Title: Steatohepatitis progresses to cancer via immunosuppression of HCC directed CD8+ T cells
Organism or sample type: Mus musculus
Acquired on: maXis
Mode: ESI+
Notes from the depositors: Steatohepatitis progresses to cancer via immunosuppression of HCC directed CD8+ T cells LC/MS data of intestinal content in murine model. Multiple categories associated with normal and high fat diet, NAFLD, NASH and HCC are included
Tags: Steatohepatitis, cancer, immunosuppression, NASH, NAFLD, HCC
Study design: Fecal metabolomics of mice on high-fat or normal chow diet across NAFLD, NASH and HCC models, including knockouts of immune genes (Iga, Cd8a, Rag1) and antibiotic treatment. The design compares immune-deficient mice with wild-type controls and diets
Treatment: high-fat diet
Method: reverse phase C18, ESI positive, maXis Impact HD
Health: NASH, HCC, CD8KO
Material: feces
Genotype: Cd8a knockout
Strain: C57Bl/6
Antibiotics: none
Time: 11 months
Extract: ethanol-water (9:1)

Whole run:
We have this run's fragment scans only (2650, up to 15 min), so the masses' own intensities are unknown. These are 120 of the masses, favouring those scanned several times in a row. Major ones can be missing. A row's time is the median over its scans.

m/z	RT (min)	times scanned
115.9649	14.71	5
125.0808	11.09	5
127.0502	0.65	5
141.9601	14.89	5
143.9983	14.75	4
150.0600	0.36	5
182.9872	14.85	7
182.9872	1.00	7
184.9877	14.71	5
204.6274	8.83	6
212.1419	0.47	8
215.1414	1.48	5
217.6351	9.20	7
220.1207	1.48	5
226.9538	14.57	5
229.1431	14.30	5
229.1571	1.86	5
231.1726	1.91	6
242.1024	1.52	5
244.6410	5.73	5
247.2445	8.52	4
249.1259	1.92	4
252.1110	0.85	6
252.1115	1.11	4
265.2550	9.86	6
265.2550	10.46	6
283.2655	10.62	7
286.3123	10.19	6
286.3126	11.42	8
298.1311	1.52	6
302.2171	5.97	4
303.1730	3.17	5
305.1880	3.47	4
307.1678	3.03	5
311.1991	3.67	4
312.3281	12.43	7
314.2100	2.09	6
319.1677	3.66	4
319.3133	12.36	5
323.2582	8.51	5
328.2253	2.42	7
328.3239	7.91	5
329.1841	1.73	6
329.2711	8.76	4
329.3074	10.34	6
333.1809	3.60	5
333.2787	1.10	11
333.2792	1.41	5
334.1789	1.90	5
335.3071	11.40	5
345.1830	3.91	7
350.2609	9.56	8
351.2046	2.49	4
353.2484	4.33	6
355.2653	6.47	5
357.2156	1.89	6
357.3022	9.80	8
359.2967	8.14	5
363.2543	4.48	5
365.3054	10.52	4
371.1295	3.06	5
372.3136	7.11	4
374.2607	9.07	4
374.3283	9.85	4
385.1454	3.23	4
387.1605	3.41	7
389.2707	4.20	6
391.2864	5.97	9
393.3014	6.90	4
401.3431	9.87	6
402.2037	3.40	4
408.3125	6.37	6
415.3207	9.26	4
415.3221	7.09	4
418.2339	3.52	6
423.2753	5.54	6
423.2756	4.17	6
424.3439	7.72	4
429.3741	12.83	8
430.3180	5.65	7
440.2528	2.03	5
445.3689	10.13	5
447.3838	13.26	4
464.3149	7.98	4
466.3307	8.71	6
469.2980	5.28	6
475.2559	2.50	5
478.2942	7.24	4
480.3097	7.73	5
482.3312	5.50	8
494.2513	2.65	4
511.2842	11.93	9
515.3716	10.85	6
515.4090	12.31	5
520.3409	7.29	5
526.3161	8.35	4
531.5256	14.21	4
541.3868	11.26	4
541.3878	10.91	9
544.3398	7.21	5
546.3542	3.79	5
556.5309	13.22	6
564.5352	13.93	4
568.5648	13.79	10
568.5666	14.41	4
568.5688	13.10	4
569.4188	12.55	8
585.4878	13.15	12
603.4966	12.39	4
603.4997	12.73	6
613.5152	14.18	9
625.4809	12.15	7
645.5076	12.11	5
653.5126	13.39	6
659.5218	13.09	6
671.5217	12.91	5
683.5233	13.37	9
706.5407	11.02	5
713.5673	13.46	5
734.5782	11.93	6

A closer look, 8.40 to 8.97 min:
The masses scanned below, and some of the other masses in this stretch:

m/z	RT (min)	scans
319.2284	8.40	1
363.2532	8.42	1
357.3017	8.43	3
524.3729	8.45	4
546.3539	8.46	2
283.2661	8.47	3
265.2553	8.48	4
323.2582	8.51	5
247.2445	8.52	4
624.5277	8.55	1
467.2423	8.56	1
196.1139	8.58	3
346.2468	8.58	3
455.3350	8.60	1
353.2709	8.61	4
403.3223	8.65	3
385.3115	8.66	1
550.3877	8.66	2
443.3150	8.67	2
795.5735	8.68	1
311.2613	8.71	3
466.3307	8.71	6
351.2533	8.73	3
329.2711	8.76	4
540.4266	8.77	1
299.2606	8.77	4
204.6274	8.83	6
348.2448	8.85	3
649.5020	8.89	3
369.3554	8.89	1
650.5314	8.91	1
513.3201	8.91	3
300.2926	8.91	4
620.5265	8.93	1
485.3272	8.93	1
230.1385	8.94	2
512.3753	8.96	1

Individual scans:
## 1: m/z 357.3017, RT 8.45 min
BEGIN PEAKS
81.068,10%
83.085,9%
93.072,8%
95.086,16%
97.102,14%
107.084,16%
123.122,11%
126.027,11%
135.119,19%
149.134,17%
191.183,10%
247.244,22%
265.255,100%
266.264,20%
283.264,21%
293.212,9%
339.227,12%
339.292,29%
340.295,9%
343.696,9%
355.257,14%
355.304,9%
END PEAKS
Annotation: Composition C21H41O4+; not identified further. Estimated probability 1.00.
Peaks: 83.085 = C6H11+; 93.072 = C7H9+; 95.086 = C7H11+; 97.102 = C7H13+; 135.119 = C10H15+; 149.134 = C11H17+; 191.183 = C14H23+; 247.244 = C18H31+; 265.255 = C18H33O+ (loss of C3H8O3); 283.264 = C18H35O2+ (loss of C3H6O2); 339.292 = C21H39O3+ (loss of H2O)

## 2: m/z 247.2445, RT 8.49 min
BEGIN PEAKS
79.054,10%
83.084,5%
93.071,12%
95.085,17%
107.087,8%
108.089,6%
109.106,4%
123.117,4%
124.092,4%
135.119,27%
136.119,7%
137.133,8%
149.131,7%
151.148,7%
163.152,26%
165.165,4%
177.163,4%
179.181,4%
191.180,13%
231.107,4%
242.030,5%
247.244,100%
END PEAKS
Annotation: Composition C18H31+; not identified further. Estimated probability 1.00.
Peaks: 79.054 = C6H7+ (loss of C12H24); 83.084 = C6H11+ (loss of C12H20); 93.071 = C7H9+ (loss of C11H22); 95.085 = C7H11+ (loss of C11H20); 107.087 = C8H11+ (loss of C10H20); 123.117 = C9H15+ (loss of C9H16); 135.119 = C10H15+ (loss of C8H16); 137.133 = C10H17+ (loss of C8H14); 151.148 = C11H19+ (loss of C7H12); 165.165 = C12H21+ (loss of C6H10); 177.163 = C13H21+ (loss of C5H10); 179.181 = C13H23+ (loss of C5H8); 191.180 = C14H23+ (loss of C4H8); 247.244 = precursor

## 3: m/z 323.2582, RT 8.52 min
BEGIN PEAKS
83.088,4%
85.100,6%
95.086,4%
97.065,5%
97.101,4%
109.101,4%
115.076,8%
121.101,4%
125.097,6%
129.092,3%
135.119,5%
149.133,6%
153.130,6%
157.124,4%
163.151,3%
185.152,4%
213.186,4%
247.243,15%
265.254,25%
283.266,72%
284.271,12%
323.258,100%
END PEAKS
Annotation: Tentative composition C18H36NaO3+. Estimated probability 0.85.
Peaks: 83.088 = C6H11+; 85.100 = C6H13+; 97.065 = C6H9O+; 97.101 = C7H13+; 115.076 = C6H11O2+; 125.097 = C8H13O+; 129.092 = C7H13O2+ (loss of C11H23NaO); 135.119 = C10H15+; 153.130 = C10H17O+; 157.124 = C9H17O2+ (loss of C9H19NaO); 213.186 = C13H25O2+ (loss of C5H11NaO); 283.266 = C18H35O2+ (loss of HNaO); 323.258 = precursor

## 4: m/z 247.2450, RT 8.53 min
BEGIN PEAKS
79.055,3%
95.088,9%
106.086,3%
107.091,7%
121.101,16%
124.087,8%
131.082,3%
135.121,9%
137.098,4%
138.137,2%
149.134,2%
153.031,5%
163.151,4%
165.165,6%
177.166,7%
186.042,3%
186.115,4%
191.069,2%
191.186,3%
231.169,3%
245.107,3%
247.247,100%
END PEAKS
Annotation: Tentative composition C18H31+.

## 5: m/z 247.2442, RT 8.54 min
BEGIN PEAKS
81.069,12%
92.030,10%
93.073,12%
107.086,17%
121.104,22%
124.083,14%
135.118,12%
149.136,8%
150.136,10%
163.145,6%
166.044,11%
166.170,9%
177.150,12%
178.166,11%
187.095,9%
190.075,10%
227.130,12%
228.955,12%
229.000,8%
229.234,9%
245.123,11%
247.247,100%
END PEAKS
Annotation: Composition C18H31+; not identified further. A better scan would help confirm this.

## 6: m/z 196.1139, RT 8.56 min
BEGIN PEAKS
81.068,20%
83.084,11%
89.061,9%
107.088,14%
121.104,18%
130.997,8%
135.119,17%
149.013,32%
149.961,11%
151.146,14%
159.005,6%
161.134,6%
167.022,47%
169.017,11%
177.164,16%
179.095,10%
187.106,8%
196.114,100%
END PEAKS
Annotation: Low-mass fragments fit 121.104 C9H13+, 107.088 C8H11+, 89.061 C4H9O2+. Possible markers: 89.061 (polyethylene glycol unit).

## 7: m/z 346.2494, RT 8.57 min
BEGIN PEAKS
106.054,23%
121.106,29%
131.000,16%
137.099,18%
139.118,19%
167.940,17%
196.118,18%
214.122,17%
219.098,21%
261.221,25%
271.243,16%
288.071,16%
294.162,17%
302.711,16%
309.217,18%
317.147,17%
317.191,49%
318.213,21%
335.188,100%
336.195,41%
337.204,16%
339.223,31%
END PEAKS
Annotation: Low-mass fragments fit 137.099 C9H13O+.

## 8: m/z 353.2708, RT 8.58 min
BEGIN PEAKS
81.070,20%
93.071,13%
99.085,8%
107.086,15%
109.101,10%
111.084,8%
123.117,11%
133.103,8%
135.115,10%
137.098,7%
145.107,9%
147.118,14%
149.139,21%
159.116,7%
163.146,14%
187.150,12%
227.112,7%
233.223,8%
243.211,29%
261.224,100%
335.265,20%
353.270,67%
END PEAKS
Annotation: C21H37O4+; most likely C21H36O4 as [M+H]+. No structure assigned. Estimated probability 0.73.
Peaks: 81.070 = C6H9+; 93.071 = C7H9+; 107.086 = C8H11+; 109.101 = C8H13+; 123.117 = C9H15+; 133.103 = C10H13+; 137.098 = C9H13O+; 147.118 = C11H15+; 159.116 = C12H15+; 187.150 = C14H19+; 243.211 = C18H27+; 261.224 = C18H29O+ (loss of C3H8O3); 353.270 = precursor

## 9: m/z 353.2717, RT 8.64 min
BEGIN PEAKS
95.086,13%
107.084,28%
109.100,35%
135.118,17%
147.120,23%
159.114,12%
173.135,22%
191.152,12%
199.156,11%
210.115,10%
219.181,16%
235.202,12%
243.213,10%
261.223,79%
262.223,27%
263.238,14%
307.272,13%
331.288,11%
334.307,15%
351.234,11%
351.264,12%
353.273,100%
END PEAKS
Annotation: Tentative composition C21H37O4+. Estimated probability 0.86.
Peaks: 95.086 = C7H11+; 107.084 = C8H11+; 109.100 = C8H13+; 135.118 = C10H15+; 147.120 = C11H15+; 173.135 = C13H17+; 243.213 = C18H27+; 261.223 = C18H29O+ (loss of C3H8O3); 263.238 = C18H31O+ (loss of C3H6O3); 353.273 = precursor

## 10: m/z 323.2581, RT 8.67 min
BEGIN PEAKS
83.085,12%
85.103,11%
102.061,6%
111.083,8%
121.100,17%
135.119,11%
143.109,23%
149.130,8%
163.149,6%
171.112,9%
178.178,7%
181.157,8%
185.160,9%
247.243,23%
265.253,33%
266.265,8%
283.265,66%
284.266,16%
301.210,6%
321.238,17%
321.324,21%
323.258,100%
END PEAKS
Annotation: Tentative composition C20H35O3+. Estimated probability 0.61.
Peaks: 83.085 = C6H11+; 85.103 = C6H13+; 111.083 = C7H11O+; 135.119 = C10H15+ (loss of C10H20O3); 143.109 = C8H15O2+ (loss of C12H20O); 163.149 = C12H19+ (loss of C8H16O3); 247.243 = C18H31+ (loss of C2H4O3); 265.253 = C18H33O+ (loss of C2H2O2); 323.258 = precursor

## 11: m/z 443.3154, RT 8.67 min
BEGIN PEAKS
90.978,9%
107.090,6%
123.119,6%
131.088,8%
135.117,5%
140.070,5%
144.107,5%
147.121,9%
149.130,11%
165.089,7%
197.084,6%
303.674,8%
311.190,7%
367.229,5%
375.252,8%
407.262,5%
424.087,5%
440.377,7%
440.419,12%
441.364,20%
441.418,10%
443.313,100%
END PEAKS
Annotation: Composition C26H44NaO4+; not identified further. This ion alone may not settle the call.

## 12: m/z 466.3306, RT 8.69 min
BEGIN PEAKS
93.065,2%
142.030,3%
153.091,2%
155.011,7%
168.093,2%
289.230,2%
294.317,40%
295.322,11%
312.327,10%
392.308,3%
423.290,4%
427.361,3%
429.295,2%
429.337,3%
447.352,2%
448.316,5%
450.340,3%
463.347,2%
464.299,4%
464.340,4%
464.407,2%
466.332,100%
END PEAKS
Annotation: A weak lead: LPE O-18:1, C23H48NO6P, [M+H]+. Estimated probability 0.58.
Peaks: 153.091 = C9H13O2+; 155.011 = C3H8O5P+; 294.317 = C20H40N+ (loss of C3H9O6P); 312.327 = C20H42NO+ (loss of C3H7O5P); 423.290 = C21H44O6P+ (loss of C2H5N); 466.332 = precursor

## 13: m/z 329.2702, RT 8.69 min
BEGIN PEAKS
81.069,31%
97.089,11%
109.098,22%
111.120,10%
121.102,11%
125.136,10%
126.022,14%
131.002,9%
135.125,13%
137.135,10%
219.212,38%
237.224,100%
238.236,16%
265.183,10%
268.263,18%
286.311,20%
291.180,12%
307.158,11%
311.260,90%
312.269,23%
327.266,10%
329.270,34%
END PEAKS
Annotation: Composition C19H37O4+; not identified further. Estimated probability 0.97.
Peaks: 81.069 = C6H9+; 121.102 = C9H13+; 137.135 = C10H17+ (loss of C9H20O4); 219.212 = C16H27+; 237.224 = C16H29O+ (loss of C3H8O3); 311.260 = C19H35O3+ (loss of H2O); 329.270 = precursor

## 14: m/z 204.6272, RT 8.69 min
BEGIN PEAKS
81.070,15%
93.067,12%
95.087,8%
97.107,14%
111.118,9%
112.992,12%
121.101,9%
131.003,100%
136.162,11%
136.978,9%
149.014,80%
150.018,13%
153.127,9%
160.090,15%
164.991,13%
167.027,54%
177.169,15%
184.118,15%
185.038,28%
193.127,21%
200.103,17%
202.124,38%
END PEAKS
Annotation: No confident match or formula.

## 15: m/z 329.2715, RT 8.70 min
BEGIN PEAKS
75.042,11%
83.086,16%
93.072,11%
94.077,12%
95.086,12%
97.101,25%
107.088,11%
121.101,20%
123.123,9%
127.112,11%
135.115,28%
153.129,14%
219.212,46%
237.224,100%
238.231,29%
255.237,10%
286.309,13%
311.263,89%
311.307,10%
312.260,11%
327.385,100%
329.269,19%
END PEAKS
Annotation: C19H37O4+; most likely C19H36O4 as [M+H]+. No structure assigned. Estimated probability 0.80.
Peaks: 83.086 = C6H11+; 93.072 = C7H9+; 95.086 = C7H11+; 97.101 = C7H13+; 121.101 = C9H13+; 127.112 = C8H15O+; 153.129 = C10H17O+ (loss of C9H20O3); 219.212 = C16H27+; 237.224 = C16H29O+ (loss of C3H8O3); 311.263 = C19H35O3+ (loss of H2O); 329.269 = precursor

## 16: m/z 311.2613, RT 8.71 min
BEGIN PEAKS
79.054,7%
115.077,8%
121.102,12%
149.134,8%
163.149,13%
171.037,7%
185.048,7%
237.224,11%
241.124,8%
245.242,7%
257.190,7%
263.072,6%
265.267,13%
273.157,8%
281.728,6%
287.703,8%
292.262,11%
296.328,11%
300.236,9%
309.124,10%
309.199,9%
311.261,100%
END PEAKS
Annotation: Composition C19H35O3+; not identified further. A better scan would help confirm this.

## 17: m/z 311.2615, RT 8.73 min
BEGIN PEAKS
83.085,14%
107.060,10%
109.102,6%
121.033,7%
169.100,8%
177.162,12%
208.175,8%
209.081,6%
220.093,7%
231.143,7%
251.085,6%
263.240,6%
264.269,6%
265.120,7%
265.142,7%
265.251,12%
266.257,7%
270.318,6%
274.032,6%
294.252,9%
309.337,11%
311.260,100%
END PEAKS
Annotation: Tentative composition C19H35O3+. A better scan would help confirm this.

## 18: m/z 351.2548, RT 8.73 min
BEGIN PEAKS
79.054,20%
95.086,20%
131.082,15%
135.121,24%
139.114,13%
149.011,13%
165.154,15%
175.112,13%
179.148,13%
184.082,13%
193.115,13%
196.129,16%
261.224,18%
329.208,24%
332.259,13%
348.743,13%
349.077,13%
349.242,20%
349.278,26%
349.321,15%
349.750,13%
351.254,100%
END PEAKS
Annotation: Elutes with scan 15, and the two masses fit one molecule, C19H36O4, as [M+H]+ there and [M+Na]+ here. Going by this scan only: Tentative composition C21H35O4+. A better scan would help confirm this. Much of the strong signal is not assigned to this ion.

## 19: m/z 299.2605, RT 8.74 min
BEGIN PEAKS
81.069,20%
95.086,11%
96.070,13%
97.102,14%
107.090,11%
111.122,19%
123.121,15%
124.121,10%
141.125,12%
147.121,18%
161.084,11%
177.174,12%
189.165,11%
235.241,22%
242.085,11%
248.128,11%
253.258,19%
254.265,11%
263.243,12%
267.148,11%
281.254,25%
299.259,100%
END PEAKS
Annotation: Tentative composition C18H35O3+.

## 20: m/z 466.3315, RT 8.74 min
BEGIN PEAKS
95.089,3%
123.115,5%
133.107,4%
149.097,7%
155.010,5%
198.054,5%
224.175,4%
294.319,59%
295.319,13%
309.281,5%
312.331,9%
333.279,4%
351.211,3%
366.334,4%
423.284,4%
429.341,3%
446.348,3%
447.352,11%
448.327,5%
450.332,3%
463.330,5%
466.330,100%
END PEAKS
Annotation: A weak lead: LPE O-18:1, C23H48NO6P, [M+H]+. Estimated probability 0.59.
Peaks: 149.097 = C10H13O+; 155.010 = C3H8O5P+; 198.054 = C5H13NO5P+; 294.319 = C20H40N+ (loss of C3H9O6P); 309.281 = C20H37O2+; 312.331 = C20H42NO+ (loss of C3H7O5P); 333.279 = C22H37O2+; 448.327 = C23H47NO5P+ (loss of H2O); 466.330 = precursor

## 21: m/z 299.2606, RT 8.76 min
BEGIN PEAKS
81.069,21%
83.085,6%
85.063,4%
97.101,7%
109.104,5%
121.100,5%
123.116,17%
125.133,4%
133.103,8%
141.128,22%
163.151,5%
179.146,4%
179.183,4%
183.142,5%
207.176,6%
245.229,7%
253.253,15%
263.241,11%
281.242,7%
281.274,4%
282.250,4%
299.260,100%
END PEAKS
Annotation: Tentative composition C18H35O3+. Estimated probability 0.75.
Peaks: 81.069 = C6H9+; 83.085 = C6H11+; 97.101 = C7H13+; 121.100 = C9H13+; 123.116 = C9H15+ (loss of C9H20O3); 125.133 = C9H17+ (loss of C9H18O3); 133.103 = C10H13+; 141.128 = C9H17O+ (loss of C9H18O2); 163.151 = C12H19+; 179.183 = C13H23+ (loss of C5H12O3); 245.229 = C18H29+ (loss of 3 H2O); 253.253 = C17H33O+ (loss of CH2O2); 263.241 = C18H31O+ (loss of 2 H2O); 299.260 = precursor

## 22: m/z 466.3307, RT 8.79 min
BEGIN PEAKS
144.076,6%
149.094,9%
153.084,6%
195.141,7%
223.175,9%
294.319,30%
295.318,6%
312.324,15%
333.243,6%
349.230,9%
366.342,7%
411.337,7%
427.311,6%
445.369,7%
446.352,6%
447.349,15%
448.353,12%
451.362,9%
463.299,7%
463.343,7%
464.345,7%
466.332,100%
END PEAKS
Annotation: Composition C23H49NO6P+; not identified further. A better scan would help confirm this.

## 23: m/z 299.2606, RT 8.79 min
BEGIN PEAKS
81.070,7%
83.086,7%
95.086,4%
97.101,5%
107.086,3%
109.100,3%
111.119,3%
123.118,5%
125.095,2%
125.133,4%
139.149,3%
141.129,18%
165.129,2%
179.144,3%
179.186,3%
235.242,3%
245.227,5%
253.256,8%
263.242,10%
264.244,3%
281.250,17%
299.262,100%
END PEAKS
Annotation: Composition C18H35O3+; not identified further. Estimated probability 1.00.
Peaks: 81.070 = C6H9+; 83.086 = C6H11+; 95.086 = C7H11+; 97.101 = C7H13+; 107.086 = C8H11+; 111.119 = C8H15+ (loss of C10H20O3); 123.118 = C9H15+ (loss of C9H20O3); 125.095 = C8H13O+ (loss of C10H22O2); 125.133 = C9H17+ (loss of C9H18O3); 139.149 = C10H19+ (loss of C8H16O3); 141.129 = C9H17O+ (loss of C9H18O2); 235.242 = C17H31+ (loss of CH2O2 + H2O); 245.227 = C18H29+ (loss of 3 H2O); 253.256 = C17H33O+ (loss of CH2O2); 263.242 = C18H31O+ (loss of 2 H2O); 281.250 = C18H33O2+ (loss of H2O); 299.262 = precursor

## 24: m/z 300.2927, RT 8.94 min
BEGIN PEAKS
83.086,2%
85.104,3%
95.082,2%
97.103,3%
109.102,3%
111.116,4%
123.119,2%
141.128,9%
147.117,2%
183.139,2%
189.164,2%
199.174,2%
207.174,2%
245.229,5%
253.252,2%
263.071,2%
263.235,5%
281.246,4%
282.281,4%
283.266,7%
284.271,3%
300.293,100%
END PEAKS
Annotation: Composition C18H38NO2+; not identified further. Estimated probability 0.97.
Peaks: 83.086 = C6H11+; 85.104 = C6H13+; 97.103 = C7H13+; 109.102 = C8H13+; 111.116 = C8H15+ (loss of C10H23NO2); 123.119 = C9H15+; 141.128 = C9H17O+ (loss of C9H21NO); 147.117 = C11H15+; 253.252 = C17H33O+ (loss of CH5NO); 282.281 = C18H36NO+ (loss of H2O); 283.266 = C18H35O2+ (loss of NH3); 300.293 = precursor
Ranked candidates for C18H37NO2 [M+H]+: Palmitoylethanolamide, CCCCCCCCCCCCCCCC(=O)NCCO, p=0.10; something else, p=0.90

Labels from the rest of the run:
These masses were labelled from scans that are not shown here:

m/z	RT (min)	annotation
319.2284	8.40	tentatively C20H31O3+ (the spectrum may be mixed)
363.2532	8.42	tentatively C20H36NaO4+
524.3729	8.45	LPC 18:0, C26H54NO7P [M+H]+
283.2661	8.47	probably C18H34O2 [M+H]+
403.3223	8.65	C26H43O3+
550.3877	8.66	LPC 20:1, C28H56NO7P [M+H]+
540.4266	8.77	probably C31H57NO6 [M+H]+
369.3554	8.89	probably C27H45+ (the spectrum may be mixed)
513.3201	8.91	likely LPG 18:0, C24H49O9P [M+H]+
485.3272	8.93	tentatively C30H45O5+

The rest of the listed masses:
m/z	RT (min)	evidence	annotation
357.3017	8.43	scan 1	C21H41O4+
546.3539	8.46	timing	probably [M+Na]+ of the molecule that gives 524.3729 (LPC 18:0)
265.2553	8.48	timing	probably [M+H-H2O]+ of the molecule that gives 283.2661 (C18H34O2)
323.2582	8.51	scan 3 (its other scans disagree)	tentatively C18H36NaO3+
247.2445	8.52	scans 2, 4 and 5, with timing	probably [M+H-2H2O]+ of the molecule that gives 283.2661 (C18H34O2)
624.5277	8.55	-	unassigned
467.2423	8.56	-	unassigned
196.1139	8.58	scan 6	unassigned
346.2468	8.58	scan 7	unassigned
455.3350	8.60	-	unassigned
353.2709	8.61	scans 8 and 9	probably C21H36O4 [M+H]+
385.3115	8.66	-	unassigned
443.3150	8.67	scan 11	probably C26H44NaO4+
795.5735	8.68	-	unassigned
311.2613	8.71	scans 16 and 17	probably C19H35O3+
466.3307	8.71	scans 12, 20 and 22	tentatively LPE O-18:1, C23H48NO6P [M+H]+
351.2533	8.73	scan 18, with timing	tentatively C21H35O4+ (the spectrum may be mixed), though it may just be [M+Na]+ of the molecule that gives 329.2711 (C19H36O4)
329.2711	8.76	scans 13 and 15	probably C19H36O4 [M+H]+
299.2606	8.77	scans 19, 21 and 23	tentatively C18H35O3+
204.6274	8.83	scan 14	unassigned
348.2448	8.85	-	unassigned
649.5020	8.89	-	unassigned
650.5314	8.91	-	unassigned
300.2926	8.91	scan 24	C18H38NO2+
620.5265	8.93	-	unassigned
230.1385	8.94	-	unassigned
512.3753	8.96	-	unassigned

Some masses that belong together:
- At 8.45 min, 2 masses probably come from one molecule, LPC 18:0 (C26H54NO7P): 524.3729 [M+H]+ and 546.3539 [M+Na]+.
- At 8.47 min, 3 masses probably come from one molecule, C18H34O2: 283.2661 [M+H]+, 265.2553 [M+H-H2O]+ and 247.2445 [M+H-2H2O]+.